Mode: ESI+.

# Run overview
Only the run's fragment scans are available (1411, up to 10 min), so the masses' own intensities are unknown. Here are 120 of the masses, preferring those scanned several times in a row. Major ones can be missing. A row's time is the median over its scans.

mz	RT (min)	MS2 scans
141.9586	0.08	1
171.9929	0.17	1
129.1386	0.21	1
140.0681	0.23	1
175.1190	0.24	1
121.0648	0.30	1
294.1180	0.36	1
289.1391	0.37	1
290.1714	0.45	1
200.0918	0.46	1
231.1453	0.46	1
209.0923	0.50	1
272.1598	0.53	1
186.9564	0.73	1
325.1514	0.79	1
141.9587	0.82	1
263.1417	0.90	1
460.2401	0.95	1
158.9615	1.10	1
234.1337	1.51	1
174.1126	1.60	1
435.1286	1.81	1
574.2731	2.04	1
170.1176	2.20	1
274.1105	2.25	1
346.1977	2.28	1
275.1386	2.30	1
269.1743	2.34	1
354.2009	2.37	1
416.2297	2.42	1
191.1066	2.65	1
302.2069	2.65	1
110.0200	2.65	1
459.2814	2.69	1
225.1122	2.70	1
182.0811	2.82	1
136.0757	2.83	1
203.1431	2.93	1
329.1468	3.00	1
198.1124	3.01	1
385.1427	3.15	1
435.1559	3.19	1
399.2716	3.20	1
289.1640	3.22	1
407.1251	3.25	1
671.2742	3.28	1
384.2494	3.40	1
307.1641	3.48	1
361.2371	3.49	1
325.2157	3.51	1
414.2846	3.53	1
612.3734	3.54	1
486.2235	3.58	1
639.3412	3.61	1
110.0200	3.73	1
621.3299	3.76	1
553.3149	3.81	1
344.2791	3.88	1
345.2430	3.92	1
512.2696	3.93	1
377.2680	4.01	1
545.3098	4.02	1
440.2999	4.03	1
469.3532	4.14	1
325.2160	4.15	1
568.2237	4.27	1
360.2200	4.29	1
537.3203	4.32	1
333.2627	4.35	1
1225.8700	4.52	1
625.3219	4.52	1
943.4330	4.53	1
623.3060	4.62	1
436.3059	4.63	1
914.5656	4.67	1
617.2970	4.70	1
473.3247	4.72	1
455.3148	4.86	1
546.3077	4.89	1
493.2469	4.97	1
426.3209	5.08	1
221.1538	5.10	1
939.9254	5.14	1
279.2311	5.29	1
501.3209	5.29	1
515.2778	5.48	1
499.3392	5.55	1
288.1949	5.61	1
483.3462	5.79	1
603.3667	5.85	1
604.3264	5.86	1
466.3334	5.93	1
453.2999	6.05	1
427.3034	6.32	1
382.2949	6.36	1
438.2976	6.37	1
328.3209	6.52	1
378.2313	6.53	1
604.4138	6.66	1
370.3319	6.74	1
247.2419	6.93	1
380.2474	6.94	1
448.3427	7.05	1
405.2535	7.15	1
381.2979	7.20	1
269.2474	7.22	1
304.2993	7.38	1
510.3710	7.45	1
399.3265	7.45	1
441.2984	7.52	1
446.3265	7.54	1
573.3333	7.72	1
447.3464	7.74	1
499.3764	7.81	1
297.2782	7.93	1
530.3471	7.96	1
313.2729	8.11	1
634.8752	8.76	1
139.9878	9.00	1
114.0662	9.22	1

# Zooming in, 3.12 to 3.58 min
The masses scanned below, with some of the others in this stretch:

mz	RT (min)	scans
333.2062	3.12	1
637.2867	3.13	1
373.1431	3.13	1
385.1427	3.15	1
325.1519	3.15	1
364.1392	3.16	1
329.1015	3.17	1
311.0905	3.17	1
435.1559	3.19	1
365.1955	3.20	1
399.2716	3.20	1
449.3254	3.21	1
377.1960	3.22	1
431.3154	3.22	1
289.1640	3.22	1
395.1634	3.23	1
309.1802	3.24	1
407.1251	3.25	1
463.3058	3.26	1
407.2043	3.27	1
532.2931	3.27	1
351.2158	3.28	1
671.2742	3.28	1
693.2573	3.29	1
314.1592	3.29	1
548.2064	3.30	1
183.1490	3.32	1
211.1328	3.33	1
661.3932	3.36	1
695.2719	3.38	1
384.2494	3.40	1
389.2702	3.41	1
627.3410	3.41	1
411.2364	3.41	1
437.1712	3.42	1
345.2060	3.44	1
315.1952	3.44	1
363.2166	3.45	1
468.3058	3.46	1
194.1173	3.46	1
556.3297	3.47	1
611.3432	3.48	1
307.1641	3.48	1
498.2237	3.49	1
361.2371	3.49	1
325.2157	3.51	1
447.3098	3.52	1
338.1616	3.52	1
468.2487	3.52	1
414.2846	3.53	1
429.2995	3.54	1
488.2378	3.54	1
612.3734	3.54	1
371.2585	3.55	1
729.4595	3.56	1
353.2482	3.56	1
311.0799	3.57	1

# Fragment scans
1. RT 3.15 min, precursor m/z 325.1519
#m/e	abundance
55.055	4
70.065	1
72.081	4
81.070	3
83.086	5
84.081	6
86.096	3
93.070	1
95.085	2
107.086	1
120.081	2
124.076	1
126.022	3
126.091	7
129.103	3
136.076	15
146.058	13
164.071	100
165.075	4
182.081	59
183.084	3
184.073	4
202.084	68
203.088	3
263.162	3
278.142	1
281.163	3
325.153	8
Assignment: Composition C17H22N2NaO3+; not identified further. This ion alone may not settle the call.
Assigned peaks:
83.086 C6H11+
84.081 C5H10N+
126.091 C7H12NO+ loss of C10H10NNaO2
136.076 C8H10NO+ loss of C9H12NNaO2
146.058 C7H9NNaO+ loss of C10H13NO2
164.071 C9H10NO2+ loss of C8H12NNaO
182.081 C9H12NO3+ loss of C8H10NNa
202.084 C10H13NNaO2+ loss of C7H9NO
325.153 C17H22N2NaO3+ precursor

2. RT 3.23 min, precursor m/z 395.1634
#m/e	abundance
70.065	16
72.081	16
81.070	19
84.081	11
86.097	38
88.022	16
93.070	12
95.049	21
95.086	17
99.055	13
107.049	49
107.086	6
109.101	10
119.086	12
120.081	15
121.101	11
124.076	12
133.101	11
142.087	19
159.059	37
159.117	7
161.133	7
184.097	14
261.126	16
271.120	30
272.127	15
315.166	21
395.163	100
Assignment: Best ion formula, uncertain: C19H27N2O5S+.
Assigned peaks:
70.065 C4H8N+
72.081 C4H10N+
81.070 C6H9+
84.081 C5H10N+
86.097 C5H12N+
88.022 C3H6NS+
93.070 C7H9+
95.049 C6H7O+
95.086 C7H11+
99.055 C4H7N2O+
107.049 C7H7O+
107.086 C8H11+
109.101 C8H13+
119.086 C9H11+
120.081 C8H10N+
121.101 C9H13+
124.076 C7H10NO+
133.101 C10H13+
142.087 C7H12NO2+
159.059 C6H11N2OS+
159.117 C12H15+
161.133 C12H17+
184.097 C9H14NO3+
261.126 C11H21N2O3S+ loss of C8H6O2
271.120 C16H17NO3+•
395.163 C19H27N2O5S+ precursor

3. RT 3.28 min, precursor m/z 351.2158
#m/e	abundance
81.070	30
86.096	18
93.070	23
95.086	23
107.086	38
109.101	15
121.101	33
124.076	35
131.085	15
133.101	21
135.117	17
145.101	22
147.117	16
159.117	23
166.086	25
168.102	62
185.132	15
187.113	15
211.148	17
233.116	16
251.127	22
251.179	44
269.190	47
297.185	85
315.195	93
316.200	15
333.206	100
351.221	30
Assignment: Precursor ion composition C20H31O5+; no structure assigned.
Assigned peaks:
81.070 C6H9+
93.070 C7H9+
95.086 C7H11+
107.086 C8H11+
109.101 C8H13+
121.101 C9H13+
131.085 C10H11+
133.101 C10H13+
135.117 C10H15+
145.101 C11H13+
147.117 C11H15+
159.117 C12H15+ loss of C8H16O5
185.132 C14H17+ loss of C6H14O5
187.113 C13H15O+ loss of C7H16O4
251.127 C14H19O4+ loss of C6H12O
251.179 C19H23+
269.190 C19H25O+
297.185 C20H25O2+ loss of 3 H2O
315.195 C20H27O3+ loss of 2 H2O
333.206 C20H29O4+ loss of H2O
351.221 C20H31O5+ precursor

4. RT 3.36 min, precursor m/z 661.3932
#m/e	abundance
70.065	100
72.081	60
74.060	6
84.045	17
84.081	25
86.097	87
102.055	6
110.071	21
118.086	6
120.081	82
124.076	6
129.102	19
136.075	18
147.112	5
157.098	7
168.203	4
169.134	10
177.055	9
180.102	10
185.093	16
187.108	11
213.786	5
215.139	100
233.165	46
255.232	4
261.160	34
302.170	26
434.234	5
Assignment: Ion C33H53N6O8+, likely [M+H]+ of C33H52N6O8; structure open. Likely class: Polypeptides.
Candidates for C33H52N6O8 [M+H]+, with the chance of each:
CC(C)CC(NC(=O)C(N)Cc1ccccc1)C(=O)NC(C(=O)NC(CO)C(=O)N1CCCC1C(=O)NC(C(=O)O)C(C)C)C(C)C (in silico) 0.14
something else 0.86
Assigned peaks:
70.065 C4H8N+
72.081 C4H10N+
74.060 C3H8NO+
84.045 C4H6NO+
84.081 C5H10N+
86.097 C5H12N+
102.055 C4H8NO2+
110.071 C5H8N3+
118.086 C5H12NO2+
120.081 C8H10N+
124.076 C7H10NO+
129.102 C6H13N2O+
136.075 C8H10NO+
147.112 C6H15N2O2+
157.098 C7H13N2O2+
169.134 C9H17N2O+
177.055 C10H9O3+
180.102 C10H14NO2+
185.093 C8H13N2O3+
187.108 C8H15N2O3+
215.139 C10H19N2O3+
233.165 C14H21N2O+
255.232 C16H31O2+
261.160 C15H21N2O2+

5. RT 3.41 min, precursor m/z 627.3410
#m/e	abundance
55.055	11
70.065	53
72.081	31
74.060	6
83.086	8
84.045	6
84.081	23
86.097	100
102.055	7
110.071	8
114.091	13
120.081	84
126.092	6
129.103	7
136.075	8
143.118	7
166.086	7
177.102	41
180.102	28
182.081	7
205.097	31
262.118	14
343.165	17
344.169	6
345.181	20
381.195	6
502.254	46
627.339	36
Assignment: Small ions: 143.118 C7H15N2O+, 129.103 C6H13N2O+, 126.092 C7H12NO+, 120.081 C8H10N+, 110.071 C5H8N3+, 102.055 C4H8NO2+, 86.097 C5H12N+, 84.081 C5H10N+, 84.045 C4H6NO+, 83.086 C6H11+, 74.060 C3H8NO+, 72.081 C4H10N+, 70.065 C4H8N+, 55.055 C4H7+. Often a marker: 120.081 (phenylalanine immonium), 86.097 (leucine or isoleucine immonium), 84.081 (lysine or pipecolate immonium); isomers are possible.

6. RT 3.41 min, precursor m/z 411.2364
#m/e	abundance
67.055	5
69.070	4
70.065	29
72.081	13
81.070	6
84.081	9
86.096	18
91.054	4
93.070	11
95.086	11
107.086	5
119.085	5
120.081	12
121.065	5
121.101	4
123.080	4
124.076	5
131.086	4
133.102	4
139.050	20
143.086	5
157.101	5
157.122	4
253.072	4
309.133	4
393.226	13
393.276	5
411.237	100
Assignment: Mass differences fit H2O to 393.226. Small ions: 157.122 C9H17O2+, 157.101 C12H13+, 143.086 C11H11+, 139.050 C6H7N2O2+, 133.102 C10H13+, 131.086 C10H11+, 121.101 C9H13+, 121.065 C8H9O+, 120.081 C8H10N+, 119.085 C9H11+, 107.086 C8H11+, 95.086 C7H11+, 93.070 C7H9+, 91.054 C7H7+, 86.096 C5H12N+, 84.081 C5H10N+, 81.070 C6H9+, 72.081 C4H10N+, 70.065 C4H8N+, 69.070 C5H9+, 67.055 C5H7+. Often a marker: 120.081 (phenylalanine immonium), 86.096 (leucine or isoleucine immonium), 84.081 (lysine or pipecolate immonium); isomers are possible.

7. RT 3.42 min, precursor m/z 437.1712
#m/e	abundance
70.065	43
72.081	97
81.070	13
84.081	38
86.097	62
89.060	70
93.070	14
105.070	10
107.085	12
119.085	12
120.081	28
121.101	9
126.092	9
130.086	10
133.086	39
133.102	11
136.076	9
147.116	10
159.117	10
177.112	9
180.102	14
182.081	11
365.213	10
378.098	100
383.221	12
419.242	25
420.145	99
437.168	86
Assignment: Formula candidates: C24H25N2O6+, score 0.71; C16H29N4O8S+, score 0.14. If C24H25N2O6+: fragments: 420.145 C24H22NO6+, 378.098 C21H16NO6+, 182.081 C9H12NO3+, 180.102 C10H14NO2+, 159.117 C12H15+, 147.116 C11H15+, 136.076 C8H10NO+, 133.102 C10H13+, 130.086 C6H12NO2+, 126.092 C7H12NO+, 121.101 C9H13+, 120.081 C8H10N+, 119.085 C9H11+, 107.085 C8H11+, 105.070 C8H9+, 93.070 C7H9+, 86.097 C5H12N+, 84.081 C5H10N+, 81.070 C6H9+, 72.081 C4H10N+, 70.065 C4H8N+. Mass differences fit NH3 to 420.145, C3H9N to 378.098.

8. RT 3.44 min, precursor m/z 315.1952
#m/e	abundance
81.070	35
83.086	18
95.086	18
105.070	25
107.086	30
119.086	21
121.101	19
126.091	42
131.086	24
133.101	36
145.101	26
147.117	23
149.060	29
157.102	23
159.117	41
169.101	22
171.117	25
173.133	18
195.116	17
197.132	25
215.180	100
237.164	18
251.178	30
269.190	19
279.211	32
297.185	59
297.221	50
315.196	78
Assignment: Mass differences fit H2O to 297.185, CH2O2 to 269.190, CH2O2 + H2O to 251.178. Small ions: 173.133 C13H17+, 171.117 C13H15+, 169.101 C13H13+, 159.117 C12H15+, 157.102 C12H13+, 147.117 C11H15+, 145.101 C11H13+, 133.101 C10H13+, 131.086 C10H11+, 121.101 C9H13+, 119.086 C9H11+, 107.086 C8H11+, 105.070 C8H9+, 95.086 C7H11+, 83.086 C6H11+, 81.070 C6H9+.

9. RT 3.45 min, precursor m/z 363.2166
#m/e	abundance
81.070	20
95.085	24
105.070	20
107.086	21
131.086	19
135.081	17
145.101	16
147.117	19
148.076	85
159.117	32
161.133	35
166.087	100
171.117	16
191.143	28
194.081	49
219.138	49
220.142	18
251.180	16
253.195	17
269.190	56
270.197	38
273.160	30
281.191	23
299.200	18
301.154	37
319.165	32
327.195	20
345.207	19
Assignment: Mass differences fit H2O to 345.207, 2 H2O to 327.195, CH2O2 + H2O to 299.200. Small ions: 171.117 C13H15+, 161.133 C12H17+, 159.117 C12H15+, 147.117 C11H15+, 145.101 C11H13+, 135.081 C9H11O+, 131.086 C10H11+, 107.086 C8H11+, 105.070 C8H9+, 95.085 C7H11+, 81.070 C6H9+.

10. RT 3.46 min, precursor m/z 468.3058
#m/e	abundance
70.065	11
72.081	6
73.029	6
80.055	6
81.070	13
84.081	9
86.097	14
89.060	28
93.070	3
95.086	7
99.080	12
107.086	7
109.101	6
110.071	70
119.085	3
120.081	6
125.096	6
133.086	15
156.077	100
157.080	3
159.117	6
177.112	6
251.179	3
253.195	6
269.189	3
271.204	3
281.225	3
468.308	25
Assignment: Best ion formula, uncertain: C24H42N3O6+. This scan alone may not settle the call.
Assigned peaks:
70.065 C4H8N+
72.081 C4H10N+
73.029 C3H5O2+
81.070 C6H9+
84.081 C5H10N+
86.097 C5H12N+
95.086 C7H11+
99.080 C6H11O+
107.086 C8H11+
109.101 C8H13+
110.071 C5H8N3+
120.081 C8H10N+
125.096 C8H13O+
156.077 C6H10N3O2+
159.117 C12H15+
253.195 C19H25+
468.308 C24H42N3O6+ precursor

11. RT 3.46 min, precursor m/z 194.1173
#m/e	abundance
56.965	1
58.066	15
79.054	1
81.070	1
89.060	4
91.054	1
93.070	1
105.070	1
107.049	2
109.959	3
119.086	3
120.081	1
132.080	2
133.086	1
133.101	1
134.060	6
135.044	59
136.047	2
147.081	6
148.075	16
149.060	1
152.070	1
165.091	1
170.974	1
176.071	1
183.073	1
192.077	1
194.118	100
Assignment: [M]+ of C11H16NO2; best candidate, uncertain: (4-carboxyphenyl)methyl-trimethylazanium, C[N+](C)(C)Cc1ccc(C(=O)O)cc1.
Candidates for C11H16NO2 [M]+, with the chance of each:
(4-carboxyphenyl)methyl-trimethylazanium, C[N+](C)(C)Cc1ccc(C(=O)O)cc1 0.53
(3-carboxyphenyl)methyl-trimethylazanium, C[N+](C)(C)Cc1cccc(C(=O)O)c1 0.06
something else 0.41
Assigned peaks:
58.066 C3H8N+ loss of C8H8O2
119.086 C9H11+ loss of C2H5NO2
134.060 C8H8NO+ loss of C3H8O
135.044 C8H7O2+ loss of C3H9N
147.081 C10H11O+ loss of CH5NO
148.075 C9H10NO+ loss of C2H6O
194.118 C11H16NO2+ precursor

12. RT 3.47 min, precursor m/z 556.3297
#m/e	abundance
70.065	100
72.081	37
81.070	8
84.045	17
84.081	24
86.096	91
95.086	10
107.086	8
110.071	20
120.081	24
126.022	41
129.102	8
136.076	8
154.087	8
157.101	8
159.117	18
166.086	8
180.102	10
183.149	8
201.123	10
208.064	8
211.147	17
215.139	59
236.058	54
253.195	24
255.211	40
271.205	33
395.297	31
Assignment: Ion C29H50NO7S+, likely [M+H]+ of C29H49NO7S; structure open. Likely class: Steroids and steroid derivatives. This scan alone may not settle the call.
Assigned peaks:
70.065 C4H8N+
72.081 C4H10N+
81.070 C6H9+
84.045 C4H6NO+
84.081 C5H10N+
86.096 C5H12N+
95.086 C7H11+
107.086 C8H11+
120.081 C8H10N+
126.022 C2H8NO3S+
136.076 C8H10NO+
154.087 C8H12NO2+
157.101 C12H13+
159.117 C12H15+
166.086 C9H12NO2+
180.102 C10H14NO2+
208.064 C7H14NO4S+
211.147 C16H19+
236.058 C8H14NO5S+
253.195 C19H25+
255.211 C19H27+
271.205 C19H27O+
395.297 C24H43O2S+ loss of C5H7NO5

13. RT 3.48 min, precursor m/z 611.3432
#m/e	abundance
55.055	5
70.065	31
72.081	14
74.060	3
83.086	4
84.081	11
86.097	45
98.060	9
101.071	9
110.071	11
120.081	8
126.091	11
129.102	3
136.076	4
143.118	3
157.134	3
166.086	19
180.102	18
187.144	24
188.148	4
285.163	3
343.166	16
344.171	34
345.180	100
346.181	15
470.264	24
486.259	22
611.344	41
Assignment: Ion C33H47N4O7+, likely [M+H]+ of C33H46N4O7; structure open.
Assigned peaks:
55.055 C4H7+
70.065 C4H8N+
72.081 C4H10N+
84.081 C5H10N+
86.097 C5H12N+
98.060 C5H8NO+
101.071 C4H9N2O+
110.071 C5H8N3+
120.081 C8H10N+
126.091 C7H12NO+
166.086 C9H12NO2+
180.102 C10H14NO2+
187.144 C9H19N2O2+
343.166 C19H23N2O4+
344.171 C16H26NO7+
345.180 C19H25N2O4+
470.264 C26H36N3O5+ loss of C7H11NO2
486.259 C26H36N3O6+ loss of C7H11NO
611.344 C33H47N4O7+ precursor

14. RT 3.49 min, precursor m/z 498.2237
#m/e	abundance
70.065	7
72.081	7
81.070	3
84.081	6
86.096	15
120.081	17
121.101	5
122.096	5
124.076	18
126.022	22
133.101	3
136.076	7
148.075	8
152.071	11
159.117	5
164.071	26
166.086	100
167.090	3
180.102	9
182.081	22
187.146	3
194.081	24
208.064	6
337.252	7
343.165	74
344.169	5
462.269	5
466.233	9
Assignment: Formula candidates: C26H32N3O7+, score 0.23. Small ions: 152.071 C8H10NO2+, 136.076 C8H10NO+, 121.101 C9H13+, 120.081 C8H10N+, 86.096 C5H12N+, 84.081 C5H10N+, 72.081 C4H10N+, 70.065 C4H8N+. Often a marker: 120.081 (phenylalanine immonium); isomers are possible.

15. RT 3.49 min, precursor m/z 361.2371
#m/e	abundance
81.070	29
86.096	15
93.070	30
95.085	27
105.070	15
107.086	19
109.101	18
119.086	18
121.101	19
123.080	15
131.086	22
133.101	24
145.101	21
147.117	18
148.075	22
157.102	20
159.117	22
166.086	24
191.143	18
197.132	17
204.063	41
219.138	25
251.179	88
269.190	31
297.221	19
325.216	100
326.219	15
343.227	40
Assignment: Mass differences fit H2O to 343.227, 2 H2O to 325.216, CH2O2 + H2O to 297.221. Small ions: 159.117 C12H15+, 157.102 C12H13+, 147.117 C11H15+, 145.101 C11H13+, 133.101 C10H13+, 131.086 C10H11+, 121.101 C9H13+, 119.086 C9H11+, 109.101 C8H13+, 107.086 C8H11+, 105.070 C8H9+, 95.085 C7H11+, 93.070 C7H9+, 86.096 C5H12N+, 81.070 C6H9+.

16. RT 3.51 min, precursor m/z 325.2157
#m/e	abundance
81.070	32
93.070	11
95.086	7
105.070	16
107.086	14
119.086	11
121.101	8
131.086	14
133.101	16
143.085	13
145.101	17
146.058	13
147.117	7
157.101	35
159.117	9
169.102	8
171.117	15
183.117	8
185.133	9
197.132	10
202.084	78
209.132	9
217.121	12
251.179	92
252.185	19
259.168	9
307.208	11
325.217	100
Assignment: Composition C22H29O2+; not identified further.
Candidates for C22H32O4 [M+H-2H2O]+, with the chance of each:
CC(C(=O)O)C1CCC2C3C=CC4=CC(O)CCC4(C)C3CC(O)C12C (in silico) 0.10
something else 0.90
Assigned peaks:
81.070 C6H9+
93.070 C7H9+
95.086 C7H11+
105.070 C8H9+
107.086 C8H11+
119.086 C9H11+
121.101 C9H13+
131.086 C10H11+ loss of C12H18O2
133.101 C10H13+ loss of C12H16O2
143.085 C11H11+ loss of C11H18O2
145.101 C11H13+ loss of C11H16O2
147.117 C11H15+ loss of C11H14O2
157.101 C12H13+ loss of C10H16O2
159.117 C12H15+ loss of C10H14O2
169.102 C13H13+ loss of C9H16O2
171.117 C13H15+ loss of C9H14O2
183.117 C14H15+ loss of C8H14O2
185.133 C14H17+ loss of C8H12O2
197.132 C15H17+ loss of C7H12O2
209.132 C16H17+ loss of C6H12O2
217.121 C14H17O2+ loss of C8H12
251.179 C19H23+ loss of C3H6O2
259.168 C17H23O2+ loss of C5H6
325.217 C22H29O2+ precursor

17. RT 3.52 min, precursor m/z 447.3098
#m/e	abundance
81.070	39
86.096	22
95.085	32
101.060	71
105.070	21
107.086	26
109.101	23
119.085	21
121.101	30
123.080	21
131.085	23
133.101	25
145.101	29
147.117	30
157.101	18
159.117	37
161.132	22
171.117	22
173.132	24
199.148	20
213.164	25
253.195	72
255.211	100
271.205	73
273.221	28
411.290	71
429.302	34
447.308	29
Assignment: Mass differences fit 2 H2O to 411.290. Small ions: 173.132 C13H17+, 171.117 C13H15+, 161.132 C12H17+, 159.117 C12H15+, 157.101 C12H13+, 147.117 C11H15+, 145.101 C11H13+, 133.101 C10H13+, 131.085 C10H11+, 121.101 C9H13+, 119.085 C9H11+, 109.101 C8H13+, 107.086 C8H11+, 105.070 C8H9+, 101.060 C5H9O2+, 95.085 C7H11+, 86.096 C5H12N+, 81.070 C6H9+. Often a marker: 86.096 (leucine or isoleucine immonium); isomers are possible.

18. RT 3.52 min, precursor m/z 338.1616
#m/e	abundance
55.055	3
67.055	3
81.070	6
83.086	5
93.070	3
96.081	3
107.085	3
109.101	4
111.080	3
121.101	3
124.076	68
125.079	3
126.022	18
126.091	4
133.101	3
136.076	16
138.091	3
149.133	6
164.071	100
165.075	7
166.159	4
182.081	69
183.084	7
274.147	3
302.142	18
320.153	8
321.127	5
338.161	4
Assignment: Best ion formula, uncertain: C14H28NO6S+. The call may need more than this one scan.
Candidates for C14H27NO6S [M+H]+, with the chance of each:
O=C(O)CCCCCCCCCCC(=O)NCCS(=O)(=O)O (in silico) 0.10
something else 0.90
Assigned peaks:
81.070 C6H9+
83.086 C6H11+
124.076 C7H10NO+
126.022 C2H8NO3S+
126.091 C7H12NO+
136.076 C8H10NO+
149.133 C11H17+
164.071 C9H10NO2+
182.081 C9H12NO3+
302.142 C14H24NO4S+ loss of 2 H2O
320.153 C14H26NO5S+ loss of H2O
338.161 C14H28NO6S+ precursor

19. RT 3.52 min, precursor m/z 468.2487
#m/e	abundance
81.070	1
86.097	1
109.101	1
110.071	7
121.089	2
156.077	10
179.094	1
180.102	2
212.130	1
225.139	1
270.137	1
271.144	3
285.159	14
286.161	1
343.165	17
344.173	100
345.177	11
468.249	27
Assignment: Small ions: 156.077 C6H10N3O2+, 110.071 C5H8N3+.

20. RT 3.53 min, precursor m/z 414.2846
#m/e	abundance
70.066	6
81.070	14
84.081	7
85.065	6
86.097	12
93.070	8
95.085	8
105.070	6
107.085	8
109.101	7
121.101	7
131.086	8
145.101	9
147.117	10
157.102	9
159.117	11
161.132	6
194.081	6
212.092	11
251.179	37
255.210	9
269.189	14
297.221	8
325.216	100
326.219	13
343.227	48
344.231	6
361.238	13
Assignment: Ion C22H40NO6+, likely [M+NH4]+ of C22H36O6; structure open.
Assigned peaks:
81.070 C6H9+
85.065 C5H9O+
93.070 C7H9+
95.085 C7H11+
105.070 C8H9+
107.085 C8H11+
109.101 C8H13+
121.101 C9H13+
131.086 C10H11+
145.101 C11H13+
147.117 C11H15+
157.102 C12H13+
159.117 C12H15+
161.132 C12H17+
194.081 C10H12NO3+
212.092 C10H14NO4+
251.179 C19H23+
255.210 C19H27+
269.189 C19H25O+
297.221 C21H29O+
325.216 C22H29O2+
343.227 C22H31O3+
361.238 C22H33O4+ loss of 2 H2O + NH3

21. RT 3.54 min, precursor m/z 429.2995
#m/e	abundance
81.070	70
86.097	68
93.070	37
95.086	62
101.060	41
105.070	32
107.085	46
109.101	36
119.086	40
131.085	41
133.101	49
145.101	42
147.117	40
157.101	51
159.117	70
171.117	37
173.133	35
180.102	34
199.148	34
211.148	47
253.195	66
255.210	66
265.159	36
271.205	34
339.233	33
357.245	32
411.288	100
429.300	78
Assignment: Small ions: 173.133 C13H17+, 171.117 C13H15+, 159.117 C12H15+, 157.101 C12H13+, 147.117 C11H15+, 145.101 C11H13+, 133.101 C10H13+, 131.085 C10H11+, 119.086 C9H11+, 109.101 C8H13+, 107.085 C8H11+, 105.070 C8H9+, 101.060 C5H9O2+, 95.086 C7H11+, 93.070 C7H9+, 86.097 C5H12N+, 81.070 C6H9+. Often a marker: 86.097 (leucine or isoleucine immonium); isomers are possible.

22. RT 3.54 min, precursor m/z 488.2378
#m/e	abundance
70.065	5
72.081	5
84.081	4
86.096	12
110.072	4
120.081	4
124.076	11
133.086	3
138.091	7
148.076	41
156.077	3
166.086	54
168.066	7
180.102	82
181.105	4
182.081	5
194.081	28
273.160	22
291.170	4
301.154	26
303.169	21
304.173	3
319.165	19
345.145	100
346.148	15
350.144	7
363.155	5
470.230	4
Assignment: Formula candidates: C25H34N3O7+, score 0.24. Small ions: 124.076 C7H10NO+, 86.096 C5H12N+, 70.065 C4H8N+.

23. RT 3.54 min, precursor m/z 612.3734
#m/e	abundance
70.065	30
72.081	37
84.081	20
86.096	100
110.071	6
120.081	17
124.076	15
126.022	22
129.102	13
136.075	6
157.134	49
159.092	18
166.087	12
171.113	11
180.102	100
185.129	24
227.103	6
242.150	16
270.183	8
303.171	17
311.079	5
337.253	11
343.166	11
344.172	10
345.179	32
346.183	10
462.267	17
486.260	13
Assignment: Small ions: 171.113 C8H15N2O2+, 159.092 C10H11N2+, 157.134 C8H17N2O+, 124.076 C7H10NO+, 120.081 C8H10N+, 86.096 C5H12N+, 84.081 C5H10N+, 72.081 C4H10N+, 70.065 C4H8N+. Often a marker: 159.092 (tryptophan immonium), 120.081 (phenylalanine immonium), 86.096 (leucine or isoleucine immonium); isomers are possible.

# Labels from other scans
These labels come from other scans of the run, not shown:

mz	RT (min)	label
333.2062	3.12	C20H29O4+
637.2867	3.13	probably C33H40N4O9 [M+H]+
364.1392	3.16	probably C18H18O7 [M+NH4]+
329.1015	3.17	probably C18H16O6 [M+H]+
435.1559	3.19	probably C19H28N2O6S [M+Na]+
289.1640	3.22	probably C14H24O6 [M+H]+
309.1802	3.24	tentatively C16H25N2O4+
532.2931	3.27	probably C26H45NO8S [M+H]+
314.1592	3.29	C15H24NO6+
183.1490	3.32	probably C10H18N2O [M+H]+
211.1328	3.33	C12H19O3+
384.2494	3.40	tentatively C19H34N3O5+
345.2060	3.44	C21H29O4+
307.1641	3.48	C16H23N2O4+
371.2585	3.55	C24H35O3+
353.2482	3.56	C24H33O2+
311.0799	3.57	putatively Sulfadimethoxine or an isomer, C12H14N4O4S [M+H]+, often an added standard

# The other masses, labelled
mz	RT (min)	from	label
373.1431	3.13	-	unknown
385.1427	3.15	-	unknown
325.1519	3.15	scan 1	probably C17H22N2NaO3+
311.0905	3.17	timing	probably [M+H-H2O]+ of the molecule that gives 329.1015 (C18H16O6)
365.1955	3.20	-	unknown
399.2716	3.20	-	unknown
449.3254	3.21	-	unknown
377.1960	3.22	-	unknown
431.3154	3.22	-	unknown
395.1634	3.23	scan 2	tentatively C19H27N2O5S+
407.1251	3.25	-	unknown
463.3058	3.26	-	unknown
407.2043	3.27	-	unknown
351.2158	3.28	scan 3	C20H31O5+
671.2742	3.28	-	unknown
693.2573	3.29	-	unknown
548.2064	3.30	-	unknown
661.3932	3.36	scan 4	probably C33H52N6O8 [M+H]+
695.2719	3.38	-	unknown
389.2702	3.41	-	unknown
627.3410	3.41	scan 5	unknown
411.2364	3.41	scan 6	unknown
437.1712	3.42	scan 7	unknown
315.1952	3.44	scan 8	unknown
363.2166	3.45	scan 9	unknown
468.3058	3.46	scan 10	tentatively C24H42N3O6+
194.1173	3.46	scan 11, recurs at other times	tentatively (4-carboxyphenyl)methyl-trimethylazanium, C11H16NO2 [M]+, usually a lab contaminant (perhaps background, or a peak's tail)
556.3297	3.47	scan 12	probably C29H49NO7S [M+H]+
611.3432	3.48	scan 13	probably C33H46N4O7 [M+H]+
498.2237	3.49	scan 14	unknown
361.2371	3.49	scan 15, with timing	probably [M+H-2H2O]+ of the molecule that gives 414.2846 (C22H36O6)
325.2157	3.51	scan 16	C22H29O2+
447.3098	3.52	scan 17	unknown
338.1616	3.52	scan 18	tentatively C14H28NO6S+
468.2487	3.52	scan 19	unknown
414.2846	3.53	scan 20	probably C22H36O6 [M+NH4]+
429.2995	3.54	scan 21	unknown
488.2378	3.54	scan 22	unknown
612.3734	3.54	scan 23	unknown
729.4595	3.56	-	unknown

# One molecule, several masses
- At 3.17 min, 2 masses probably come from one molecule, C18H16O6: 329.1015 [M+H]+ and 311.0905 [M+H-H2O]+.
- At 3.53 min, 2 masses probably come from one molecule, C22H36O6: 414.2846 [M+NH4]+ and 361.2371 [M+H-2H2O]+.